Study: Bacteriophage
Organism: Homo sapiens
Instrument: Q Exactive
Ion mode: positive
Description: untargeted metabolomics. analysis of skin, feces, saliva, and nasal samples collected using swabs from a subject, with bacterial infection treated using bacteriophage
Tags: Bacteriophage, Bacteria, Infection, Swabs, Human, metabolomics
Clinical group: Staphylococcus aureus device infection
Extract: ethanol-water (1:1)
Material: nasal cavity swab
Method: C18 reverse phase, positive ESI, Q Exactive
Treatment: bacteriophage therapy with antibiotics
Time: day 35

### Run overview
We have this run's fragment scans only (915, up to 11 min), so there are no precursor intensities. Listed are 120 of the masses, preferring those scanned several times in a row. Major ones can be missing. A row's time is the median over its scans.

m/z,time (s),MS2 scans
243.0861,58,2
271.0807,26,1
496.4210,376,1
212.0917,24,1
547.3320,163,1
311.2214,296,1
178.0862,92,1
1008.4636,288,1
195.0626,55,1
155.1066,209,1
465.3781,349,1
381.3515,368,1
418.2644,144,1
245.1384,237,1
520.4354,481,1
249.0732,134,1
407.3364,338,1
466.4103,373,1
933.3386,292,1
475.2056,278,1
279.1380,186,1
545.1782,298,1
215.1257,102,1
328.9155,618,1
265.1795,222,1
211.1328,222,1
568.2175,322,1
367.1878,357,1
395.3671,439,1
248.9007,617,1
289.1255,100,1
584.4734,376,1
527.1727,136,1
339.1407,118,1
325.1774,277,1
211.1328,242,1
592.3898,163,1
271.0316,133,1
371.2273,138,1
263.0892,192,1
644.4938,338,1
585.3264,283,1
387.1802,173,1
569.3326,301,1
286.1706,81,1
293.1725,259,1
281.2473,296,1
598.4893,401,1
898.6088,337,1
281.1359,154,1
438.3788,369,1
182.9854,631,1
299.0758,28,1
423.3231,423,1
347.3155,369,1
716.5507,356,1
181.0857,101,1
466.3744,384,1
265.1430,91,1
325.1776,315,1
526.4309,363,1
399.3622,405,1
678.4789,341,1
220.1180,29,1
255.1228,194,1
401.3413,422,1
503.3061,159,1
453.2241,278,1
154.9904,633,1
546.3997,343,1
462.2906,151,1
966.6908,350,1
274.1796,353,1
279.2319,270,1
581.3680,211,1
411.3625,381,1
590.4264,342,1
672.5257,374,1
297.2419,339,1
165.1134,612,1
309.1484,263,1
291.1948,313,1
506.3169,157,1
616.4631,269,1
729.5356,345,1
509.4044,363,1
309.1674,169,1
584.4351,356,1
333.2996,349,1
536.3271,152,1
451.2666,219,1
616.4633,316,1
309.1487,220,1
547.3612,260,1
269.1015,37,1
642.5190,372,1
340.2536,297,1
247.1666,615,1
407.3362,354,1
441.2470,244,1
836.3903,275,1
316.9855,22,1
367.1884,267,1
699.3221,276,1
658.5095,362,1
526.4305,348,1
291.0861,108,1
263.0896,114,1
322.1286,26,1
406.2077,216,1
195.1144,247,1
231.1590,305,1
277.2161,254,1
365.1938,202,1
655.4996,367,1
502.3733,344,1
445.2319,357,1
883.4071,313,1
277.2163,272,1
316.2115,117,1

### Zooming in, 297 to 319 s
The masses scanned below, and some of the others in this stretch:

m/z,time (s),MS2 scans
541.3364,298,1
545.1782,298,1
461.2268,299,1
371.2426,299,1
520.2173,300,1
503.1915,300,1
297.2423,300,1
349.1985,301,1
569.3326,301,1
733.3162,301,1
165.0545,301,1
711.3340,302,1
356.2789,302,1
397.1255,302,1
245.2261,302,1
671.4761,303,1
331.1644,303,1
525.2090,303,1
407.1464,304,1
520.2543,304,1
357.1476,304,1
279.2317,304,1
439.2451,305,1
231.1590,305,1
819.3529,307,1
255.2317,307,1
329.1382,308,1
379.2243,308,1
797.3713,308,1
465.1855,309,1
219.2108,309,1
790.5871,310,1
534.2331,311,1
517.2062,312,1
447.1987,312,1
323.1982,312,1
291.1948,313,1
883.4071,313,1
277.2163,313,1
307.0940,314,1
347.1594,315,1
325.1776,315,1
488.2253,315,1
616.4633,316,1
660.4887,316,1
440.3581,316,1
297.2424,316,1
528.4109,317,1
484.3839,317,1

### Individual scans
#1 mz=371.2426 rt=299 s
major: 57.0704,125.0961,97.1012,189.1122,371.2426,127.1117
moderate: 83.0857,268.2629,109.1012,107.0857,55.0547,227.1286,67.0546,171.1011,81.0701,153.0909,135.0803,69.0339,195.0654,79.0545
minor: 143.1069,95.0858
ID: Tentative composition C20H35O6+. (p = 0.88).
Peak assignments:
55.0547 C4H7+
57.0704 C4H9+
67.0546 C5H7+
69.0339 C4H5O+
79.0545 C6H7+
81.0701 C6H9+
83.0857 C6H11+
95.0858 C7H11+
97.1012 C7H13+
107.0857 C8H11+
109.1012 C8H13+
125.0961 C8H13O+
127.1117 C8H15O+
135.0803 C9H11O+
143.1069 C8H15O2+
153.0909 C9H13O2+
171.1011 C9H15O3+
189.1122 C9H17O4+
195.0654 C10H11O4+
227.1286 C12H19O4+
371.2426 C20H35O6+ (precursor)

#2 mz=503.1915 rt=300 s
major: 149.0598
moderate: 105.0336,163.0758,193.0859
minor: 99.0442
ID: Tentative composition C26H31O10+. (p = 0.83). Class: Benzene and substituted derivatives.
Peak assignments:
99.0442 C5H7O2+
105.0336 C7H5O+
149.0598 C9H9O2+
163.0758 C10H11O2+
193.0859 C11H13O3+

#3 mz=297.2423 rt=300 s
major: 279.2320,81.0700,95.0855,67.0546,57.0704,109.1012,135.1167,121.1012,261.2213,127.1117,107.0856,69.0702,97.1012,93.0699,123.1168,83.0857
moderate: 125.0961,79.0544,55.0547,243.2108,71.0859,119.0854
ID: Tentatively the lipid FA 18:1;O2 (C18H34O4, [M+H-H2O]+). (p = 0.54).
Peak assignments:
55.0547 C4H7+
57.0704 C4H9+
67.0546 C5H7+
69.0702 C5H9+
71.0859 C5H11+
79.0544 C6H7+
81.0700 C6H9+
83.0857 C6H11+
93.0699 C7H9+
95.0855 C7H11+
97.1012 C7H13+
107.0856 C8H11+
109.1012 C8H13+
119.0854 C9H11+
121.1012 C9H13+
123.1168 C9H15+
125.0961 C8H13O+
127.1117 C8H15O+
135.1167 C10H15+
243.2108 C18H27+ (3 H2O lost)
261.2213 C18H29O+ (2 H2O lost)
279.2320 C18H31O2+ (H2O lost)

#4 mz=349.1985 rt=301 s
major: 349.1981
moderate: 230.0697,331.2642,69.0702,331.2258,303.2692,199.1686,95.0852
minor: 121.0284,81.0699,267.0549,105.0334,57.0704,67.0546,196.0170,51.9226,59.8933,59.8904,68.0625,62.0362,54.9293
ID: Tentative composition C18H30NaO5+. Another ion of the same compound would help confirm this.

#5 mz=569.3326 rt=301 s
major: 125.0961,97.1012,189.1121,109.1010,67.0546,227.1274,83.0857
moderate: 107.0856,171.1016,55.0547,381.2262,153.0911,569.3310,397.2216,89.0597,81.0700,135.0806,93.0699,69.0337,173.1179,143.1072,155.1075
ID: Candidate ion formulas, none certain: C30H49O10+, score 0.59. Under C30H49O10+: fragment formulas: 397.2216 C21H33O7+, 381.2262 C21H33O6+, 227.1274 C12H19O4+, 189.1121 C9H17O4+, 173.1179 C9H17O3+, 171.1016 C9H15O3+, 155.1075 C9H15O2+, 153.0911 C9H13O2+, 143.1072 C8H15O2+, 135.0806 C9H11O+, 125.0961 C8H13O+, 109.1010 C8H13+, 107.0856 C8H11+, 97.1012 C7H13+, 93.0699 C7H9+, 89.0597 C4H9O2+, 83.0857 C6H11+, 81.0700 C6H9+, 69.0337 C4H5O+, 67.0546 C5H7+, 55.0547 C4H7+. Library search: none.

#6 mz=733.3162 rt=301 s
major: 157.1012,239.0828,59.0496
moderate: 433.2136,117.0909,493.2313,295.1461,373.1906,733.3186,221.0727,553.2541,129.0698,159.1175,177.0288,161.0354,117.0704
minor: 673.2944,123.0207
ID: Small ions: 157.1012 C12H13+, 129.0698 C10H9+, 117.0909 C6H13O2+, 117.0704 C9H9+, 59.0496 C3H7O+. No formula scored well. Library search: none.

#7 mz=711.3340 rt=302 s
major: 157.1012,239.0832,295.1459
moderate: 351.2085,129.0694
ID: Small ions: 157.1012 C12H13+, 129.0694 C10H9+. No formula scored well. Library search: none.

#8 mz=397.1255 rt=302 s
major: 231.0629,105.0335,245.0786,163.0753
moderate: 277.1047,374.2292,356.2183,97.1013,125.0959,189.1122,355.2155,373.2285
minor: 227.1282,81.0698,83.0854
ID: Tentative composition C20H22NaO7+. (p = 0.81).
Peak assignments:
81.0698 C6H9+
83.0854 C6H11+
97.1013 C7H13+
105.0335 C7H5O+
125.0959 C8H13O+
163.0753 C10H11O2+
189.1122 C9H17O4+
227.1282 C12H19O4+
231.0629 C11H12NaO4+
245.0786 C12H14NaO4+
277.1047 C13H18NaO5+

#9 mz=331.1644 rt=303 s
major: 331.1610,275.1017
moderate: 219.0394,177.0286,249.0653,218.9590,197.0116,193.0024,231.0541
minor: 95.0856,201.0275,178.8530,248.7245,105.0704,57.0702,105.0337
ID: Losses from the precursor: C4H8 to 275.1017. Small ions: 95.0856 C7H11+, 57.0702 C4H9+. Candidate ion formulas, none certain: C14H29NaO5P+, score 0.10. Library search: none.

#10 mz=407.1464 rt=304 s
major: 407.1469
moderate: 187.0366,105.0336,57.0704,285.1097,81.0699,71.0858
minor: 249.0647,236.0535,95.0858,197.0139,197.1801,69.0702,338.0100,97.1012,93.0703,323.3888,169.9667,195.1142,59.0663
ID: Tentative composition C22H24NaO6+. (p = 0.79).
Peak assignments:
57.0704 C4H9+
69.0702 C5H9+
71.0858 C5H11+
81.0699 C6H9+
93.0703 C7H9+
95.0858 C7H11+
97.1012 C7H13+
105.0336 C7H5O+
187.0366 C9H8NaO3+
285.1097 C15H18NaO4+
407.1469 C22H24NaO6+ (precursor)
Possible structures for C22H24O6 [M+Na]+ (probability):
[2-(acetyloxymethyl)-2-(benzoyloxymethyl)butyl] benzoate, CCC(COC(C)=O)(COC(=O)c1ccccc1)COC(=O)c1ccccc1 (0.10)
not listed (0.90)

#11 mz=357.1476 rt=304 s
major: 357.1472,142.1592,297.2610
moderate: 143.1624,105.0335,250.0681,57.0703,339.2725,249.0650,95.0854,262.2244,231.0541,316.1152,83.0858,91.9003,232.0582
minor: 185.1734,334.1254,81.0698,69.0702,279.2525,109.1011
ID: Small ions: 142.1592 C9H20N+, 109.1011 C8H13+, 95.0854 C7H11+, 83.0858 C6H11+, 81.0698 C6H9+, 69.0702 C5H9+, 57.0703 C4H9+. No formula scored well. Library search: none.

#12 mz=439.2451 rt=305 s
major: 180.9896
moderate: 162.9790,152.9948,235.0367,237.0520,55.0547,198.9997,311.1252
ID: C20H40O8P+; most likely C20H39O8P as [M+H]+. No structure assigned. (p = 0.79).
Peak assignments:
55.0547 C4H7+
152.9948 C3H6O5P+
162.9790 C4H4O5P+
180.9896 C4H6O6P+
198.9997 C4H8O7P+
235.0367 C8H12O6P+
237.0520 C8H14O6P+
311.1252 C12H24O7P+
Possible structures for C20H39O8P [M+H]+ (probability):
CCCCOC(=O)C(CC(=O)OCCCCO)P(=O)(OCCCC)OCCCC (in silico) (0.12)
CCCCOC(=O)C(CC(=O)OCC(O)CC)P(=O)(OCCCC)OCCCC (in silico) (0.03)
not listed (0.85)

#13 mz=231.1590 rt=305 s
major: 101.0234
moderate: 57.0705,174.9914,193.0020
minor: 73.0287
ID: Tentatively Dibutyl succinate, CCCCOC(=O)CCC(=O)OCCCC (C12H22O4, [M+H]+). (p = 0.59). Class: Fatty Acyls.
Peak assignments:
57.0705 C4H9+
73.0287 C3H5O2+
101.0234 C4H5O3+
Possible structures for C12H22O4 [M+H]+ (probability):
Dibutyl succinate, CCCCOC(=O)CCC(=O)OCCCC (0.59)
bis(2-methylpropyl) 2-methylpropanedioate, CC(C)COC(=O)C(C)C(=O)OCC(C)C (0.04)
not listed (0.37)

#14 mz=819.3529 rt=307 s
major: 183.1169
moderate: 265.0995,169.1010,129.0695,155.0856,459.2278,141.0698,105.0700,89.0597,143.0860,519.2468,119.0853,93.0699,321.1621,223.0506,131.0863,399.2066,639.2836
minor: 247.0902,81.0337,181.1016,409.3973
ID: Small ions: 169.1010 C13H13+, 155.0856 C12H11+, 143.0860 C11H11+, 141.0698 C11H9+, 129.0695 C10H9+, 119.0853 C9H11+, 105.0700 C8H9+, 93.0699 C7H9+, 89.0597 C4H9O2+. No formula scored well. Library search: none.

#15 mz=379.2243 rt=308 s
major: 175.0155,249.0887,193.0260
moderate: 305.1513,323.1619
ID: Candidate ion formulas, none certain: C18H36O6P+, score 0.69; C23H32NaO3+, score 0.12. If right, neutral C18H35O6P, [M+H]+. Under C18H36O6P+: fragments: 323.1619 C14H28O6P+, 305.1513 C14H26O5P+, 249.0887 C10H18O5P+, 193.0260 C6H10O5P+, 175.0155 C6H8O4P+. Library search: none.

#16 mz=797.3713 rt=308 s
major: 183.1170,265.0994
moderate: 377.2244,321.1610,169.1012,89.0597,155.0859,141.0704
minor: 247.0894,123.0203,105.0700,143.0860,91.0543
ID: Small ions: 169.1012 C13H13+, 155.0859 C12H11+, 89.0597 C4H9O2+. No formula scored well. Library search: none.

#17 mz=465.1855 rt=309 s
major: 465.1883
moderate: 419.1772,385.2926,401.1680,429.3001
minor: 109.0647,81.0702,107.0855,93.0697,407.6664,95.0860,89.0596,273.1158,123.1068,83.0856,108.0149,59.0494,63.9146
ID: Small ions: 109.0647 C7H9O+, 107.0855 C8H11+, 95.0860 C7H11+, 93.0697 C7H9+, 89.0596 C4H9O2+, 83.0856 C6H11+, 81.0702 C6H9+, 59.0494 C3H7O+. No formula scored well. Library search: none.

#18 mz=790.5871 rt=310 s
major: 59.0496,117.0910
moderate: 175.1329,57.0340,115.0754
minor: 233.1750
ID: Likely CC(O)COC(C)COC(C)COC(C)COC(C)COC(C)COC(C)COC(C)COC(C)COC(C)COC(C)COC(C)COC(C)CO (C39H80O14, [M+NH4]+). (p = 0.77). Class: Organooxygen compounds.
Peak assignments:
57.0340 C3H5O+
59.0496 C3H7O+
115.0754 C6H11O2+
117.0910 C6H13O2+
175.1329 C9H19O3+
233.1750 C12H25O4+
Possible structures for C39H80O14 [M+NH4]+ (probability):
CC(O)COC(C)COC(C)COC(C)COC(C)COC(C)COC(C)COC(C)COC(C)COC(C)COC(C)COC(C)COC(C)CO (0.77)
not listed (0.23)

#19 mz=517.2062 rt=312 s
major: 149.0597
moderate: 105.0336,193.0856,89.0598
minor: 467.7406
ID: Tentative composition C27H33O10+. (p = 0.90). Class: Benzene and substituted derivatives.
Peak assignments:
89.0598 C4H9O2+
105.0336 C7H5O+
149.0597 C9H9O2+
193.0856 C11H13O3+
Possible structures for C27H32O10 [M+H]+ (probability):
O=C(CCCC(=O)OCCOCCOC(=O)c1ccccc1)OCCOCCOC(=O)c1ccccc1 (in silico) (0.15)
CC(C)(C(=O)OCCOCCOC(=O)c1ccccc1)C(=O)OCCOCCOC(=O)c1ccccc1 (in silico) (0.03)
not listed (0.82)

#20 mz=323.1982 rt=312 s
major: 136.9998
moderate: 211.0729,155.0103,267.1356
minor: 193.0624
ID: Likely butyl 3-dibutoxyphosphorylpropanoate, CCCCOC(=O)CCP(=O)(OCCCC)OCCCC (C15H31O5P, [M+H]+). (p = 0.73). Class: Organic phosphonic acids and derivatives.
Peak assignments:
136.9998 C3H6O4P+
155.0103 C3H8O5P+
193.0624 C7H14O4P+
211.0729 C7H16O5P+
267.1356 C11H24O5P+ (C4H8 lost)
Possible structures for C15H31O5P [M+H]+ (probability):
butyl 3-dibutoxyphosphorylpropanoate, CCCCOC(=O)CCP(=O)(OCCCC)OCCCC (0.73)
not listed (0.27)

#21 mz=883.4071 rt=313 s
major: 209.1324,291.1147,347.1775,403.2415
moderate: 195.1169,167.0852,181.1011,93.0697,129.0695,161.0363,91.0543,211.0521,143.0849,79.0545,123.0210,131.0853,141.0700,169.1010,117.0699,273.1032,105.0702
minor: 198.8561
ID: Small ions: 169.1010 C13H13+, 141.0700 C11H9+, 131.0853 C10H11+, 129.0695 C10H9+, 117.0699 C9H9+, 105.0702 C8H9+, 93.0697 C7H9+, 91.0543 C7H7+, 79.0545 C6H7+. No formula scored well. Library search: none.

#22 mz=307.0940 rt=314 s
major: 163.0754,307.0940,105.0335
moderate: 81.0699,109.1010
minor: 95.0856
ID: C17H16NaO4+; most likely C17H16O4 as [M+Na]+. No structure assigned. (p = 0.89).
Peak assignments:
81.0699 C6H9+
95.0856 C7H11+
105.0335 C7H5O+
163.0754 C10H11O2+
307.0940 C17H16NaO4+ (precursor)
Possible structures for C17H16O4 [M+Na]+ (probability):
CC(COC(=O)c1ccccc1)OC(=O)c1ccccc1 (0.47)
3-benzoyloxypropyl benzoate, O=C(OCCCOC(=O)c1ccccc1)c1ccccc1 (0.14)
not listed (0.39)

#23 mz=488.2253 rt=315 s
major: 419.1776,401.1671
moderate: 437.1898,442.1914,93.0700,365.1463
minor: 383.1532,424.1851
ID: Small ions: 93.0700 C7H9+. Candidate ion formulas, none certain: C19H39NO11P+, score 0.16. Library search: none.

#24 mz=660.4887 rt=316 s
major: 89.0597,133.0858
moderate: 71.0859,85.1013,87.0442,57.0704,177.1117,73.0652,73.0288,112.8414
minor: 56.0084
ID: [M+NH4]+ of C32H66O12; a weak lead is CCCCCCCCCCOCCOCCOCCOCCOCCOCCOCCOCCOCCOCCOCCO or something close to it. (p = 0.61). Class: Organooxygen compounds.
Peak assignments:
57.0704 C4H9+
71.0859 C5H11+
73.0288 C3H5O2+
73.0652 C4H9O+
85.1013 C6H13+
87.0442 C4H7O2+
89.0597 C4H9O2+
133.0858 C6H13O3+
177.1117 C8H17O4+

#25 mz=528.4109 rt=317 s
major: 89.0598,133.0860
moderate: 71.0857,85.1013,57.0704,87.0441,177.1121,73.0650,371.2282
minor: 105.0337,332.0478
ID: Likely CCCCCCCCCCOCCOCCOCCOCCOCCOCCOCCOCCO or a close isomer (C26H54O9, [M+NH4]+). (p = 0.70). Class: Organooxygen compounds.
Peak assignments:
57.0704 C4H9+
71.0857 C5H11+
73.0650 C4H9O+
85.1013 C6H13+
87.0441 C4H7O2+
89.0598 C4H9O2+
105.0337 C7H5O+
133.0860 C6H13O3+
177.1121 C8H17O4+
371.2282 C16H35O9+

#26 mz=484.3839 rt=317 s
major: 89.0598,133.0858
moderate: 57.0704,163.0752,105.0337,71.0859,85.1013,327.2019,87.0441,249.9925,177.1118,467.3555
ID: [M+NH4]+ of C24H50O8; a weak lead is CCCCCCCCCCOCCOCCOCCOCCOCCOCCOCCO or something close to it. (p = 0.64). Class: Organooxygen compounds.
Peak assignments:
57.0704 C4H9+
71.0859 C5H11+
85.1013 C6H13+
87.0441 C4H7O2+
89.0598 C4H9O2+
105.0337 C7H5O+
133.0858 C6H13O3+
163.0752 C10H11O2+
177.1118 C8H17O4+
327.2019 C14H31O8+

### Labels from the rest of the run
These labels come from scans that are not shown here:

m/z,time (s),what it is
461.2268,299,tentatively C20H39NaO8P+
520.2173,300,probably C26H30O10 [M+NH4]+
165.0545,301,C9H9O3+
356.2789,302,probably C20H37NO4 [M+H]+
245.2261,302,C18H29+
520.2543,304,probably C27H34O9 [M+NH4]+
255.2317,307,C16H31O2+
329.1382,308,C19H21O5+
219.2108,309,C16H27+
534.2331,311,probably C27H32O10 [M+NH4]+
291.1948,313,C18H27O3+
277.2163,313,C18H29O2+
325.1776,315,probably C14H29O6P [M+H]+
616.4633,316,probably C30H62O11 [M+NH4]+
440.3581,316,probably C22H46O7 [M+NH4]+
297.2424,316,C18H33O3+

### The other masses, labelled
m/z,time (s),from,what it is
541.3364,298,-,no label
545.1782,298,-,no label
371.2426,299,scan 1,tentatively C20H35O6+
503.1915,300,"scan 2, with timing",probably [M+H]+ of the molecule that gives 520.2173 (C26H30O10)
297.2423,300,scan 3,"tentatively FA 18:1;O2, C18H34O4 [M+H-H2O]+"
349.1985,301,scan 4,tentatively C18H30NaO5+
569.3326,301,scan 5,no label
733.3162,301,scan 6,no label
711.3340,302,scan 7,no label
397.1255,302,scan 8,tentatively C20H22NaO7+
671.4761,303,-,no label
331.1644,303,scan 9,no label
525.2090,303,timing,probably [M+Na]+ of the molecule that gives 520.2543 (C27H34O9)
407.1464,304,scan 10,tentatively C22H24NaO6+
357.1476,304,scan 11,no label
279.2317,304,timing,probably [M+H-2H2O]+ of the molecule that gives 297.2423 (tentatively FA 18:1;O2)
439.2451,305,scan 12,probably C20H39O8P [M+H]+
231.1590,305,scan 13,"tentatively Dibutyl succinate, C12H22O4 [M+H]+, usually a lab contaminant"
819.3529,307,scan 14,no label
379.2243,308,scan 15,no label
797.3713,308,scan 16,no label
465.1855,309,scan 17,no label
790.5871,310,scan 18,"likely CC(O)COC(C)COC(C)COC(C)COC(C)COC(C)COC(C)COC(C)COC(C)COC(C)COC(C)COC(C)COC(C)CO, C39H80O14 [M+NH4]+, usually a lab contaminant"
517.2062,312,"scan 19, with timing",probably [M+H]+ of the molecule that gives 534.2331 (C27H32O10)
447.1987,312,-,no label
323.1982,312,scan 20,"likely butyl 3-dibutoxyphosphorylpropanoate, C15H31O5P [M+H]+, usually a lab contaminant"
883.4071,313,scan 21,no label
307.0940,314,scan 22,probably C17H16O4 [M+Na]+
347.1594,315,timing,probably [M+Na]+ of the molecule that gives 325.1776 (C14H29O6P)
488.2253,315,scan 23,no label
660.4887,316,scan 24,"tentatively CCCCCCCCCCOCCOCCOCCOCCOCCOCCOCCOCCOCCOCCOCCO or an isomer, C32H66O12 [M+NH4]+, usually a lab contaminant"
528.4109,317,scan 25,"likely CCCCCCCCCCOCCOCCOCCOCCOCCOCCOCCOCCO or an isomer, C26H54O9 [M+NH4]+, usually a lab contaminant"
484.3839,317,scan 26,"tentatively CCCCCCCCCCOCCOCCOCCOCCOCCOCCOCCO or an isomer, C24H50O8 [M+NH4]+, usually a lab contaminant"

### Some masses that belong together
- At 300 s, 2 masses probably come from one molecule, C26H30O10: 520.2173 [M+NH4]+ and 503.1915 [M+H]+.
- At 300 s, 2 masses probably come from one molecule, tentatively FA 18:1;O2 (C18H34O4): 297.2423 [M+H-H2O]+ and 279.2317 [M+H-2H2O]+.
- At 304 s, 2 masses probably come from one molecule, C27H34O9: 520.2543 [M+NH4]+ and 525.2090 [M+Na]+.
- At 311 s, 2 masses probably come from one molecule, C27H32O10: 534.2331 [M+NH4]+ and 517.2062 [M+H]+.
- At 315 s, 2 masses probably come from one molecule, C14H29O6P: 325.1776 [M+H]+ and 347.1594 [M+Na]+.